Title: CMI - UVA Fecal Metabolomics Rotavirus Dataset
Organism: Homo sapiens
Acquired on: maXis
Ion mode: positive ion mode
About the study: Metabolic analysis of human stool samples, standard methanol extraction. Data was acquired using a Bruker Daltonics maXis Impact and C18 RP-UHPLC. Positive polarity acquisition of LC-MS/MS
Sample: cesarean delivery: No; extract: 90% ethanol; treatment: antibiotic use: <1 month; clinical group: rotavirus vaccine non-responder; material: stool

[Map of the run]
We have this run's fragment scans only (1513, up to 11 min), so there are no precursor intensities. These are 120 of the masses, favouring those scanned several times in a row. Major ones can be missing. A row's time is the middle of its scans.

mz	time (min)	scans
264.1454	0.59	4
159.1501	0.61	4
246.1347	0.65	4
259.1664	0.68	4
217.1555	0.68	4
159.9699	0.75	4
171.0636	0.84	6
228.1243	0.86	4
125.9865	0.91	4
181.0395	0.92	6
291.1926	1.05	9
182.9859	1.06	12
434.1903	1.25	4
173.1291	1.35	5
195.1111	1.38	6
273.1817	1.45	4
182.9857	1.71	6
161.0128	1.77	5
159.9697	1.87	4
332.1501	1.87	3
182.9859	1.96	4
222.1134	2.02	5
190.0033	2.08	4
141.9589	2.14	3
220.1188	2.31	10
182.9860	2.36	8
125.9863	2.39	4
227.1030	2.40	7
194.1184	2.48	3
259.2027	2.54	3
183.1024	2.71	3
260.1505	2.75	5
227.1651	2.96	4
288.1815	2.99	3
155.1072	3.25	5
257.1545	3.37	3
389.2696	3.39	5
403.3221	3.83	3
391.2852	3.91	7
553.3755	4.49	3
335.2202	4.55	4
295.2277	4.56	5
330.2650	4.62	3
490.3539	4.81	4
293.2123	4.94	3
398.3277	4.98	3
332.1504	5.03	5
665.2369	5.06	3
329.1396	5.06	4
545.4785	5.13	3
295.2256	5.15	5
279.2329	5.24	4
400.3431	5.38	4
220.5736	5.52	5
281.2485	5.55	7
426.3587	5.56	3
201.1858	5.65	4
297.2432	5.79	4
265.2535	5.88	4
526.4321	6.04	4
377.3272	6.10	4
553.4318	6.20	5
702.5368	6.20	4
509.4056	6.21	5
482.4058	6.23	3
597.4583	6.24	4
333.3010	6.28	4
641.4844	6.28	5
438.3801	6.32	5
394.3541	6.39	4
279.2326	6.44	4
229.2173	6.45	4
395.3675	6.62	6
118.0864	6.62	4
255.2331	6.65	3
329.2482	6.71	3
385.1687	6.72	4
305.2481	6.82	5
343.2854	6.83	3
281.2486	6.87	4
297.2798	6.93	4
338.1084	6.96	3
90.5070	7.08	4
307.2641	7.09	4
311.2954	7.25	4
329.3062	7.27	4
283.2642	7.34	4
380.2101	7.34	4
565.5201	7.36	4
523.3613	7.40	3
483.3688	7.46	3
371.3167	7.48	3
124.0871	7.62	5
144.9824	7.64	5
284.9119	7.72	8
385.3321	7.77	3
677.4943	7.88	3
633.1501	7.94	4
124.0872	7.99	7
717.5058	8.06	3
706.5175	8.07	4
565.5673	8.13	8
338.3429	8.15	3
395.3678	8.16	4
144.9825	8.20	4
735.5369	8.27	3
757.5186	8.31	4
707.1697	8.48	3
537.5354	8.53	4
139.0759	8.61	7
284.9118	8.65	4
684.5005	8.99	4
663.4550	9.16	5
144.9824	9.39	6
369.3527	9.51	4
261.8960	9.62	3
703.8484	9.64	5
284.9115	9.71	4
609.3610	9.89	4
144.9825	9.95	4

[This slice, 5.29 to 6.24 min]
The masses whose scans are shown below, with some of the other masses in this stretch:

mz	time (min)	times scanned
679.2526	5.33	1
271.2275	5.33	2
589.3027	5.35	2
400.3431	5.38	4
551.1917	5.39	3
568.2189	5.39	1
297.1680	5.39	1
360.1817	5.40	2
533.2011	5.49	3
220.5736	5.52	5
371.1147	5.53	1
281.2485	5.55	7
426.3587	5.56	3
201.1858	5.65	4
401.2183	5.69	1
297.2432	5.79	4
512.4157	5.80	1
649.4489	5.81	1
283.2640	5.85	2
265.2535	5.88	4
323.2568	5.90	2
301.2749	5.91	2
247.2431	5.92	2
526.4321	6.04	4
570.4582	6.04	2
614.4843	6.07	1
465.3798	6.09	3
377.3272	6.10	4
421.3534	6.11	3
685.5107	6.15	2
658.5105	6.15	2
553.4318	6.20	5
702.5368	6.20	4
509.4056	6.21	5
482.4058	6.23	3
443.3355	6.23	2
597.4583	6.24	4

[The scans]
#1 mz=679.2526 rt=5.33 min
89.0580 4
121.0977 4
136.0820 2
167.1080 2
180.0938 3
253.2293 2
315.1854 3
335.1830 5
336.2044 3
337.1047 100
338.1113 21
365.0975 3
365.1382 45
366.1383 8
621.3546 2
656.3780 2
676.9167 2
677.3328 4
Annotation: Tentative formulas, best first: C35H39N2O12+ 0.11. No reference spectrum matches.

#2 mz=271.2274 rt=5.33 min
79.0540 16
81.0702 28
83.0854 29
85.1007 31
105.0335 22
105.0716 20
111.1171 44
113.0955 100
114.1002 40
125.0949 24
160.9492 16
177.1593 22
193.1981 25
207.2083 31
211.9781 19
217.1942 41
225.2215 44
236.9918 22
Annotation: Losses from the precursor: CH2O2 to 225.2215, 3 H2O to 217.1942. Low-mass fragments fit 111.1171 C8H15+, 83.0854 C6H11+, 81.0702 C6H9+. Formula: undetermined. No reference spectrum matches.

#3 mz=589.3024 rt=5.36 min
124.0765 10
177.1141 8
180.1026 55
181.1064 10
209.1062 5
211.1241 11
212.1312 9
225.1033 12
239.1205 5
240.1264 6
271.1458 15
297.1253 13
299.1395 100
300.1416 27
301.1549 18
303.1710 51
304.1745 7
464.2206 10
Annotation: [M+H]+ of C33H40N4O6; a weak lead is C=CC1=C(C)C(Cc2[nH]c(Cc3[nH]c(C=C4NC(=O)C(C)=C4CC)c(C)c3CCC(=O)O)c(CCC(=O)O)c2C)NC1=O or something close to it. (p = 0.50).
Fragment ions: 303.1710: C17H23N2O3+; 301.1549: C17H21N2O3+; 299.1395: C17H19N2O3+; 297.1253: C17H17N2O3+; 271.1458: C16H19N2O2+; 225.1033: C14H13N2O+; 211.1241: C14H15N2+; 180.1026: C10H14NO2+; 124.0765: C7H10NO+

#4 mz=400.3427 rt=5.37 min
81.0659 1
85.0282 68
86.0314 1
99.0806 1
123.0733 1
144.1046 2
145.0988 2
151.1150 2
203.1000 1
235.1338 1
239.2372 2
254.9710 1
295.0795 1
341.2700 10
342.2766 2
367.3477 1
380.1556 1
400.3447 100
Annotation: The ion is C23H46NO4+. (p = 0.98). Class: Fatty Acyls. A better scan would help confirm this.
Fragment ions: 400.3447: C23H46NO4+ (precursor); 341.2700: C20H37O4+ (loss of C3H9N); 85.0282: C4H5O2+

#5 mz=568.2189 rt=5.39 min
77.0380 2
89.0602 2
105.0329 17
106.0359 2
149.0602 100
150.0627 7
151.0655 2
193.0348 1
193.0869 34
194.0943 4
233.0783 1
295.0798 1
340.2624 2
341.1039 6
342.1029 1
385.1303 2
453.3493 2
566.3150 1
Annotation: Ion C30H34NO10+, likely [M+NH4]+ of C30H30O10; structure open. (p = 0.97).
Possible structures for C30H30O10 [M+NH4]+ (probability): 0.19 O=C(OCCOCCOC(=O)c1ccccc1C(=O)OCCOCCOC(=O)c1ccccc1)c1ccccc1 (in silico); 0.81 something else
Fragment ions: 341.1039: C19H17O6+; 193.0869: C11H13O3+; 149.0602: C9H9O2+; 105.0329: C7H5O+

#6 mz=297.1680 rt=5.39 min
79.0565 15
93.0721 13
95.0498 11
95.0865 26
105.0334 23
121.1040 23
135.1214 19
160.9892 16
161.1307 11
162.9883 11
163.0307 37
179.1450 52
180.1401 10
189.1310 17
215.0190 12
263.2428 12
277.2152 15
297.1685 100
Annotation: Tentative composition C14H26NaO5+. This ion alone may not settle the call. Much of the strong signal is not assigned to this ion.

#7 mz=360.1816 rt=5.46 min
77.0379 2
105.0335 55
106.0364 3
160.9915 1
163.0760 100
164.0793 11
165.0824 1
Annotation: Likely Di(propylene glycol) dibenzoate, CC(COCC(C)OC(=O)c1ccccc1)OC(=O)c1ccccc1 or a close isomer (C20H22O5, [M+NH4]+). (p = 0.83). Class: Benzene and substituted derivatives.
Possible structures for C20H22O5 [M+NH4]+ (probability): 0.31 Di(propylene glycol) dibenzoate, CC(COCC(C)OC(=O)c1ccccc1)OC(=O)c1ccccc1; 0.14 2-(2-benzoyloxypropoxy)propyl benzoate, CC(COC(=O)c1ccccc1)OCC(C)OC(=O)c1ccccc1; 0.06 2-(1-benzoyloxypropan-2-yloxy)propyl benzoate, CC(COC(=O)c1ccccc1)OC(C)COC(=O)c1ccccc1; 0.04 3-(3-benzoyloxypropoxy)propyl benzoate, O=C(OCCCOCCCOC(=O)c1ccccc1)c1ccccc1; 0.45 something else
Fragment ions: 163.0760: C10H11O2+; 105.0335: C7H5O+

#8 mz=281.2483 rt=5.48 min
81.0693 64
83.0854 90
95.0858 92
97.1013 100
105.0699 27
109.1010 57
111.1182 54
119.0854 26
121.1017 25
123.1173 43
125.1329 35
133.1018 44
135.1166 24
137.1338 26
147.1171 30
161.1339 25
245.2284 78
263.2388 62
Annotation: The ion is C18H33O2+. (p = 1.00).
Fragment ions: 147.1171: C11H15+; 137.1338: C10H17+; 135.1166: C10H15+; 133.1018: C10H13+; 125.1329: C9H17+; 123.1173: C9H15+; 121.1017: C9H13+; 119.0854: C9H11+; 109.1010: C8H13+; 105.0699: C8H9+; 97.1013: C7H13+; 95.0858: C7H11+; 83.0854: C6H11+; 81.0693: C6H9+

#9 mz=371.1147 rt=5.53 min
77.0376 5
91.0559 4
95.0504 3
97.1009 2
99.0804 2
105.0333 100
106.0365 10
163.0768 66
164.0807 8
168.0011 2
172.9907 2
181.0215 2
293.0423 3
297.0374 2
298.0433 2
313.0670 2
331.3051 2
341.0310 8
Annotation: Tentative composition C20H19O7+. A better scan would help confirm this. (p = 0.77).
Fragment ions: 163.0768: C10H11O2+; 105.0333: C7H5O+

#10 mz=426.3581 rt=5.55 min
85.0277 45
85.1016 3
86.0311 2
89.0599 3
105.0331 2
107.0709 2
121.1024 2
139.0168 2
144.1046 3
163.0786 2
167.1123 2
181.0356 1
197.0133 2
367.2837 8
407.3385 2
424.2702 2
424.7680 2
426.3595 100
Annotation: The ion is C25H48NO4+. A better scan would help confirm this. (p = 0.95).
Fragment ions: 426.3595: C25H48NO4+ (precursor); 105.0331: C7H5O+; 85.1016: C6H13+; 85.0277: C4H5O2+

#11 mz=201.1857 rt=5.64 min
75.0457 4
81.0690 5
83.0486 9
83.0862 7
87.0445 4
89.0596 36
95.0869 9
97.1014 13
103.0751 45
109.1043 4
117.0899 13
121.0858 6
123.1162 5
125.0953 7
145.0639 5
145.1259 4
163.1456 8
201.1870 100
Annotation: Tentative formulas, best first: C12H25O2+ 0.83. If right, neutral C12H24O2, [M+H]+. Under C12H25O2+: fragments: 103.0751 C5H11O2+, 97.1014 C7H13+, 87.0445 C4H7O2+, 83.0862 C6H11+, 83.0486 C5H7O+. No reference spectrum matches.

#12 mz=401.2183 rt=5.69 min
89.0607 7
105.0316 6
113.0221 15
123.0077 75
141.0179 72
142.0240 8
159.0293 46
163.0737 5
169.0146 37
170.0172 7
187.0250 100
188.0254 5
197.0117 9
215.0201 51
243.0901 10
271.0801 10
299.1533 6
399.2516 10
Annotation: Ion C20H33O8+, likely [M+H]+ of C20H32O8; structure open. (p = 0.96). Class: Carboxylic acids and derivatives.
Fragment ions: 215.0201: C8H7O7+; 187.0250: C7H7O6+; 169.0146: C7H5O5+; 159.0293: C6H7O5+; 141.0179: C6H5O4+; 89.0607: C4H9O2+

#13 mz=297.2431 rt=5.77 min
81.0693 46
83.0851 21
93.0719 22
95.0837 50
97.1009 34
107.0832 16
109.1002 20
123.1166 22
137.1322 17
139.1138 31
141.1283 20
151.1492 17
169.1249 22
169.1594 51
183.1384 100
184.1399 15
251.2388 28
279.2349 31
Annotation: The ion is C18H33O3+.

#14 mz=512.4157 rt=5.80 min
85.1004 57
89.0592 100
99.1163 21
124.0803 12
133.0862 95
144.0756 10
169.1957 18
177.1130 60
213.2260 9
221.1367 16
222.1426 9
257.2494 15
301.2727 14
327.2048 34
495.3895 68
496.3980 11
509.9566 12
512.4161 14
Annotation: Ion C26H58NO8+, likely [M+NH4]+ of C26H54O8; structure open. A better scan would help confirm this. (p = 0.75).
Possible structures for C26H54O8 [M+NH4]+ (probability): 0.34 Dodecylheptaglycol, CCCCCCCCCCCCOCCOCCOCCOCCOCCOCCOCCO; 0.66 something else
Fragment ions: 512.4161: C26H58NO8+ (precursor); 495.3895: C26H55O8+ (loss of NH3); 177.1130: C8H17O4+; 169.1957: C12H25+; 133.0862: C6H13O3+; 99.1163: C7H15+; 89.0592: C4H9O2+; 85.1004: C6H13+

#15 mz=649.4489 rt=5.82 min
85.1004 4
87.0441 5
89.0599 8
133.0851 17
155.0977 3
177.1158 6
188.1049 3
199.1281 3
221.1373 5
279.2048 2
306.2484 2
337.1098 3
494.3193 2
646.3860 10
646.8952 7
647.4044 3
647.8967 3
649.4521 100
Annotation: Tentative composition C32H66NaO11+. This ion alone may not settle the call.

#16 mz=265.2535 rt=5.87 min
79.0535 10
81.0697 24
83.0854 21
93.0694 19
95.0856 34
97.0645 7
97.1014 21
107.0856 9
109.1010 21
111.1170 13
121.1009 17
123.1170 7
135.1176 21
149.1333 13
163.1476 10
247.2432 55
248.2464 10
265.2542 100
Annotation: The ion is C18H33O+. (p = 1.00). Class: Fatty Acyls.
Fragment ions: 265.2542: C18H33O+ (precursor); 247.2432: C18H31+ (loss of H2O); 163.1476: C12H19+; 149.1333: C11H17+; 135.1176: C10H15+; 123.1170: C9H15+; 121.1009: C9H13+; 111.1170: C8H15+; 109.1010: C8H13+; 107.0856: C8H11+; 97.1014: C7H13+; 97.0645: C6H9O+; 95.0856: C7H11+; 93.0694: C7H9+; 83.0854: C6H11+; 81.0697: C6H9+; 79.0535: C6H7+

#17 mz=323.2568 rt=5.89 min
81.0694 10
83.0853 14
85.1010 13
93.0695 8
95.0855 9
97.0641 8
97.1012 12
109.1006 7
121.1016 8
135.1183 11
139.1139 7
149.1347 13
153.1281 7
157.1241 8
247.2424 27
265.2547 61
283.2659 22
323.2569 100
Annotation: Tentative composition C18H36NaO3+.

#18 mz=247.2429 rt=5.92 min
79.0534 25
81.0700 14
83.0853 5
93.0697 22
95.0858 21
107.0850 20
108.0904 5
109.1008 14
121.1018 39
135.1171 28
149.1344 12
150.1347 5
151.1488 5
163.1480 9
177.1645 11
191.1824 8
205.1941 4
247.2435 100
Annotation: The ion is C18H31+. (p = 1.00).
Fragment ions: 247.2435: C18H31+ (precursor); 177.1645: C13H21+ (loss of C5H10); 163.1480: C12H19+ (loss of C6H12); 151.1488: C11H19+ (loss of C7H12); 135.1171: C10H15+; 121.1018: C9H13+; 109.1008: C8H13+; 107.0850: C8H11+; 95.0858: C7H11+; 93.0697: C7H9+; 83.0853: C6H11+; 81.0700: C6H9+

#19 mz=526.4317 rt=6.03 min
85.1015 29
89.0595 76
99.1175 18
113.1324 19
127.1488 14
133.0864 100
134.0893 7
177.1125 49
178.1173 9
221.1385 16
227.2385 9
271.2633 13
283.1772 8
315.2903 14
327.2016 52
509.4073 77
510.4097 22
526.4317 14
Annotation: Ion C27H60NO8+, likely [M+NH4]+ of C27H56O8; structure open. (p = 0.90).
Possible structures for C27H56O8 [M+NH4]+ (probability): 0.23 CCCCCCCCCCCCCOCCOCCOCCOCCOCCOCCOCCO; 0.16 CC(C)CCCCCCCCCCOCCOCCOCCOCCOCCOCCOCCO; 0.61 something else
Fragment ions: 526.4317: C27H60NO8+ (precursor); 509.4073: C27H57O8+ (loss of NH3); 327.2016: C14H31O8+; 271.2633: C17H35O2+; 227.2385: C15H31O+; 127.1488: C9H19+; 113.1324: C8H17+; 99.1175: C7H15+; 85.1015: C6H13+

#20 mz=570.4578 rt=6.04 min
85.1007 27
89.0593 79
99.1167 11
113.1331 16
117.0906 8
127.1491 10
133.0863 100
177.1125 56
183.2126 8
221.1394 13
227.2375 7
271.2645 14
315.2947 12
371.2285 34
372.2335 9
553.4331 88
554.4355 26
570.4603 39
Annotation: Ion C29H64NO9+, likely [M+NH4]+ of C29H60O9; structure open. (p = 0.96).
Possible structures for C29H60O9 [M+NH4]+ (probability): 0.33 CCCCCCCCCCCCCOCCOCCOCCOCCOCCOCCOCCOCCO; 0.07 CC(C)CCCCCCCCCCOCCOCCOCCOCCOCCOCCOCCOCCO; 0.60 something else
Fragment ions: 570.4603: C29H64NO9+ (precursor); 553.4331: C29H61O9+ (loss of NH3); 371.2285: C16H35O9+; 271.2645: C17H35O2+; 227.2375: C15H31O+; 221.1394: C10H21O5+; 177.1125: C8H17O4+; 133.0863: C6H13O3+; 127.1491: C9H19+; 117.0906: C6H13O2+; 113.1331: C8H17+; 99.1167: C7H15+; 89.0593: C4H9O2+; 85.1007: C6H13+

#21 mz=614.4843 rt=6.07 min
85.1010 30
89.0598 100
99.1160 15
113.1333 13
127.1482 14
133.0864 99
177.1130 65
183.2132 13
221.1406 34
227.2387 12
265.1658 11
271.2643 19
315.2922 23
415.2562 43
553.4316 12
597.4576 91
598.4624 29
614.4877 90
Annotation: The ion is C31H68NO10+. (p = 0.98).
Fragment ions: 614.4877: C31H68NO10+ (precursor); 597.4576: C31H65O10+ (loss of NH3); 553.4316: C29H61O9+ (loss of C2H7NO); 415.2562: C18H39O10+; 315.2922: C22H37N+•; 271.2643: C17H35O2+; 265.1658: C12H25O6+; 177.1130: C8H17O4+; 133.0864: C6H13O3+; 127.1482: C9H19+; 113.1333: C8H17+; 89.0598: C4H9O2+; 85.1010: C6H13+

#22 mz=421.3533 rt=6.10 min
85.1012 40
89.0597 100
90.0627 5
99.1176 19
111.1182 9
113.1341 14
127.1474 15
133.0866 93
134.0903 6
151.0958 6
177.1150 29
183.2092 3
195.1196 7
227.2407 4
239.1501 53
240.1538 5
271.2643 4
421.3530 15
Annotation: Ion C23H49O6+, likely [M+H]+ of C23H48O6; structure open. (p = 0.95). Class: Organooxygen compounds.
Possible structures for C23H48O6 [M+H]+ (probability): 0.46 2-[2-[2-[2-(2-tridecoxyethoxy)ethoxy]ethoxy]ethoxy]ethanol, CCCCCCCCCCCCCOCCOCCOCCOCCOCCO; 0.04 CC(C)CC(C)CC(C)CC(C)COCCOCCOCCOCCOCCO; 0.03 CC(C)CC(C)CCCC(C)CCOCCOCCOCCOCCOCCO; 0.47 something else
Fragment ions: 421.3530: C23H49O6+ (precursor); 239.1501: C10H23O6+; 99.1176: C7H15+; 85.1012: C6H13+

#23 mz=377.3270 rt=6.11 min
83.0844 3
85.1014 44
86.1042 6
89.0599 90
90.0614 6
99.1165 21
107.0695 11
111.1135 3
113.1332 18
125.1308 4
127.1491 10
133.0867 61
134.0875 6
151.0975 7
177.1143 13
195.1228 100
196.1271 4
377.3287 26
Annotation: Ion C21H45O5+, likely [M+H]+ of C21H44O5; structure open. (p = 0.99).
Possible structures for C21H44O5 [M+H]+ (probability): 0.43 2-[2-[2-(2-tridecoxyethoxy)ethoxy]ethoxy]ethanol, CCCCCCCCCCCCCOCCOCCOCCOCCO; 0.05 2-[2-[2-[2-(11-methyldodecoxy)ethoxy]ethoxy]ethoxy]ethanol, CC(C)CCCCCCCCCCOCCOCCOCCOCCO; 0.52 something else
Fragment ions: 377.3287: C21H45O5+ (precursor); 195.1228: C8H19O5+; 151.0975: C6H15O4+; 127.1491: C9H19+; 113.1332: C8H17+; 99.1165: C7H15+; 85.1014: C6H13+

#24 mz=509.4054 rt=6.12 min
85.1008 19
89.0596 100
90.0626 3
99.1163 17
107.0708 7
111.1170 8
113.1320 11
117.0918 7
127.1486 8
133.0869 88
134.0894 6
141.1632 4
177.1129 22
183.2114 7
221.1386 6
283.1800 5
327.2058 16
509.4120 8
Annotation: Ion C27H57O8+, likely [M+H]+ of C27H56O8; structure open. (p = 0.98).
Possible structures for C27H56O8 [M+H]+ (probability): 0.13 CCCCCCCCCCCCCOCCOCCOCCOCCOCCOCCOCCO; 0.09 CC(C)CCCCCCCCCCOCCOCCOCCOCCOCCOCCOCCO; 0.78 something else
Fragment ions: 509.4120: C27H57O8+ (precursor); 183.2114: C13H27+; 127.1486: C9H19+; 117.0918: C6H13O2+; 113.1320: C8H17+; 111.1170: C8H15+; 107.0708: C4H11O3+; 99.1163: C7H15+; 85.1008: C6H13+

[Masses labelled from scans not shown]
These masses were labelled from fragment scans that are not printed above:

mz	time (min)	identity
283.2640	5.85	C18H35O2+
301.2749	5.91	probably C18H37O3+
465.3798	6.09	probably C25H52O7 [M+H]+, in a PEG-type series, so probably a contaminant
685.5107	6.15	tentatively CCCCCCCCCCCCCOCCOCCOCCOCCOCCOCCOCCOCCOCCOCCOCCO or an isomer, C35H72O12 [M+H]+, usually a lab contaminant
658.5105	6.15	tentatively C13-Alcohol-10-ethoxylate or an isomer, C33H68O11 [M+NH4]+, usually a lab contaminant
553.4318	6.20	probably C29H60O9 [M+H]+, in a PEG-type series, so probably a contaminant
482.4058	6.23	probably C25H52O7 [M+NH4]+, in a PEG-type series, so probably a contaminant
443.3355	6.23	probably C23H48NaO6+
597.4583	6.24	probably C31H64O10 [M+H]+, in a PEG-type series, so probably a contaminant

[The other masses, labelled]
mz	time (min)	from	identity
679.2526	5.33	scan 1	unlabelled
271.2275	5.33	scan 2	unlabelled
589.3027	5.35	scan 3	tentatively C=CC1=C(C)C(Cc2[nH]c(Cc3[nH]c(C=C4NC(=O)C(C)=C4CC)c(C)c3CCC(=O)O)c(CCC(=O)O)c2C)NC1=O or an isomer, C33H40N4O6 [M+H]+
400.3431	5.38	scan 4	probably C23H46NO4+
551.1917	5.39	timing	probably [M+H]+ of the molecule that gives 568.2189 (C30H30O10)
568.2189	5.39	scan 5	probably C30H30O10 [M+NH4]+
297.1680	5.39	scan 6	tentatively C14H26NaO5+ (the spectrum may be mixed)
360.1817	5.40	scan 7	likely Di(propylene glycol) dibenzoate or an isomer, C20H22O5 [M+NH4]+, usually a lab contaminant
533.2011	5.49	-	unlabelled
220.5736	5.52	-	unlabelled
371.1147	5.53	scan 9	tentatively C20H19O7+
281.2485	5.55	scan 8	C18H33O2+
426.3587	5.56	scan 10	probably C25H48NO4+
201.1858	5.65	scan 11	unlabelled
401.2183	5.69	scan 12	probably C20H32O8 [M+H]+
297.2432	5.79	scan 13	probably C18H33O3+
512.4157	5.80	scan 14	probably C26H54O8 [M+NH4]+
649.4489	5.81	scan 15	tentatively C32H66NaO11+
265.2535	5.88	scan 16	C18H33O+
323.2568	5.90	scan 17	tentatively C18H36NaO3+
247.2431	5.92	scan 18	C18H31+
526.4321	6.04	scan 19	probably C27H56O8 [M+NH4]+, in a PEG-type series, so probably a contaminant
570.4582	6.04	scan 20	probably C29H60O9 [M+NH4]+, in a PEG-type series, so probably a contaminant
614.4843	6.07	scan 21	C31H68NO10+, in a PEG-type series, so probably a contaminant
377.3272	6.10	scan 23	probably C21H44O5 [M+H]+, in a PEG-type series, so probably a contaminant
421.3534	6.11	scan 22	probably C23H48O6 [M+H]+, in a PEG-type series, so probably a contaminant
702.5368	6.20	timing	probably [M+NH4]+ of the molecule that gives 685.5107 (C35H72O12), usually a lab contaminant
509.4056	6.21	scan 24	probably C27H56O8 [M+H]+, in a PEG-type series, so probably a contaminant

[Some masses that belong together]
- At 5.39 min, 2 masses probably come from one molecule, C30H30O10: 568.2189 [M+NH4]+ and 551.1917 [M+H]+.
- At 6.15 min, 2 masses probably come from one molecule, tentatively CCCCCCCCCCCCCOCCOCCOCCOCCOCCOCCOCCOCCOCCOCCOCCO or an isomer (C35H72O12), usually a lab contaminant: 685.5107 [M+H]+ and 702.5368 [M+NH4]+.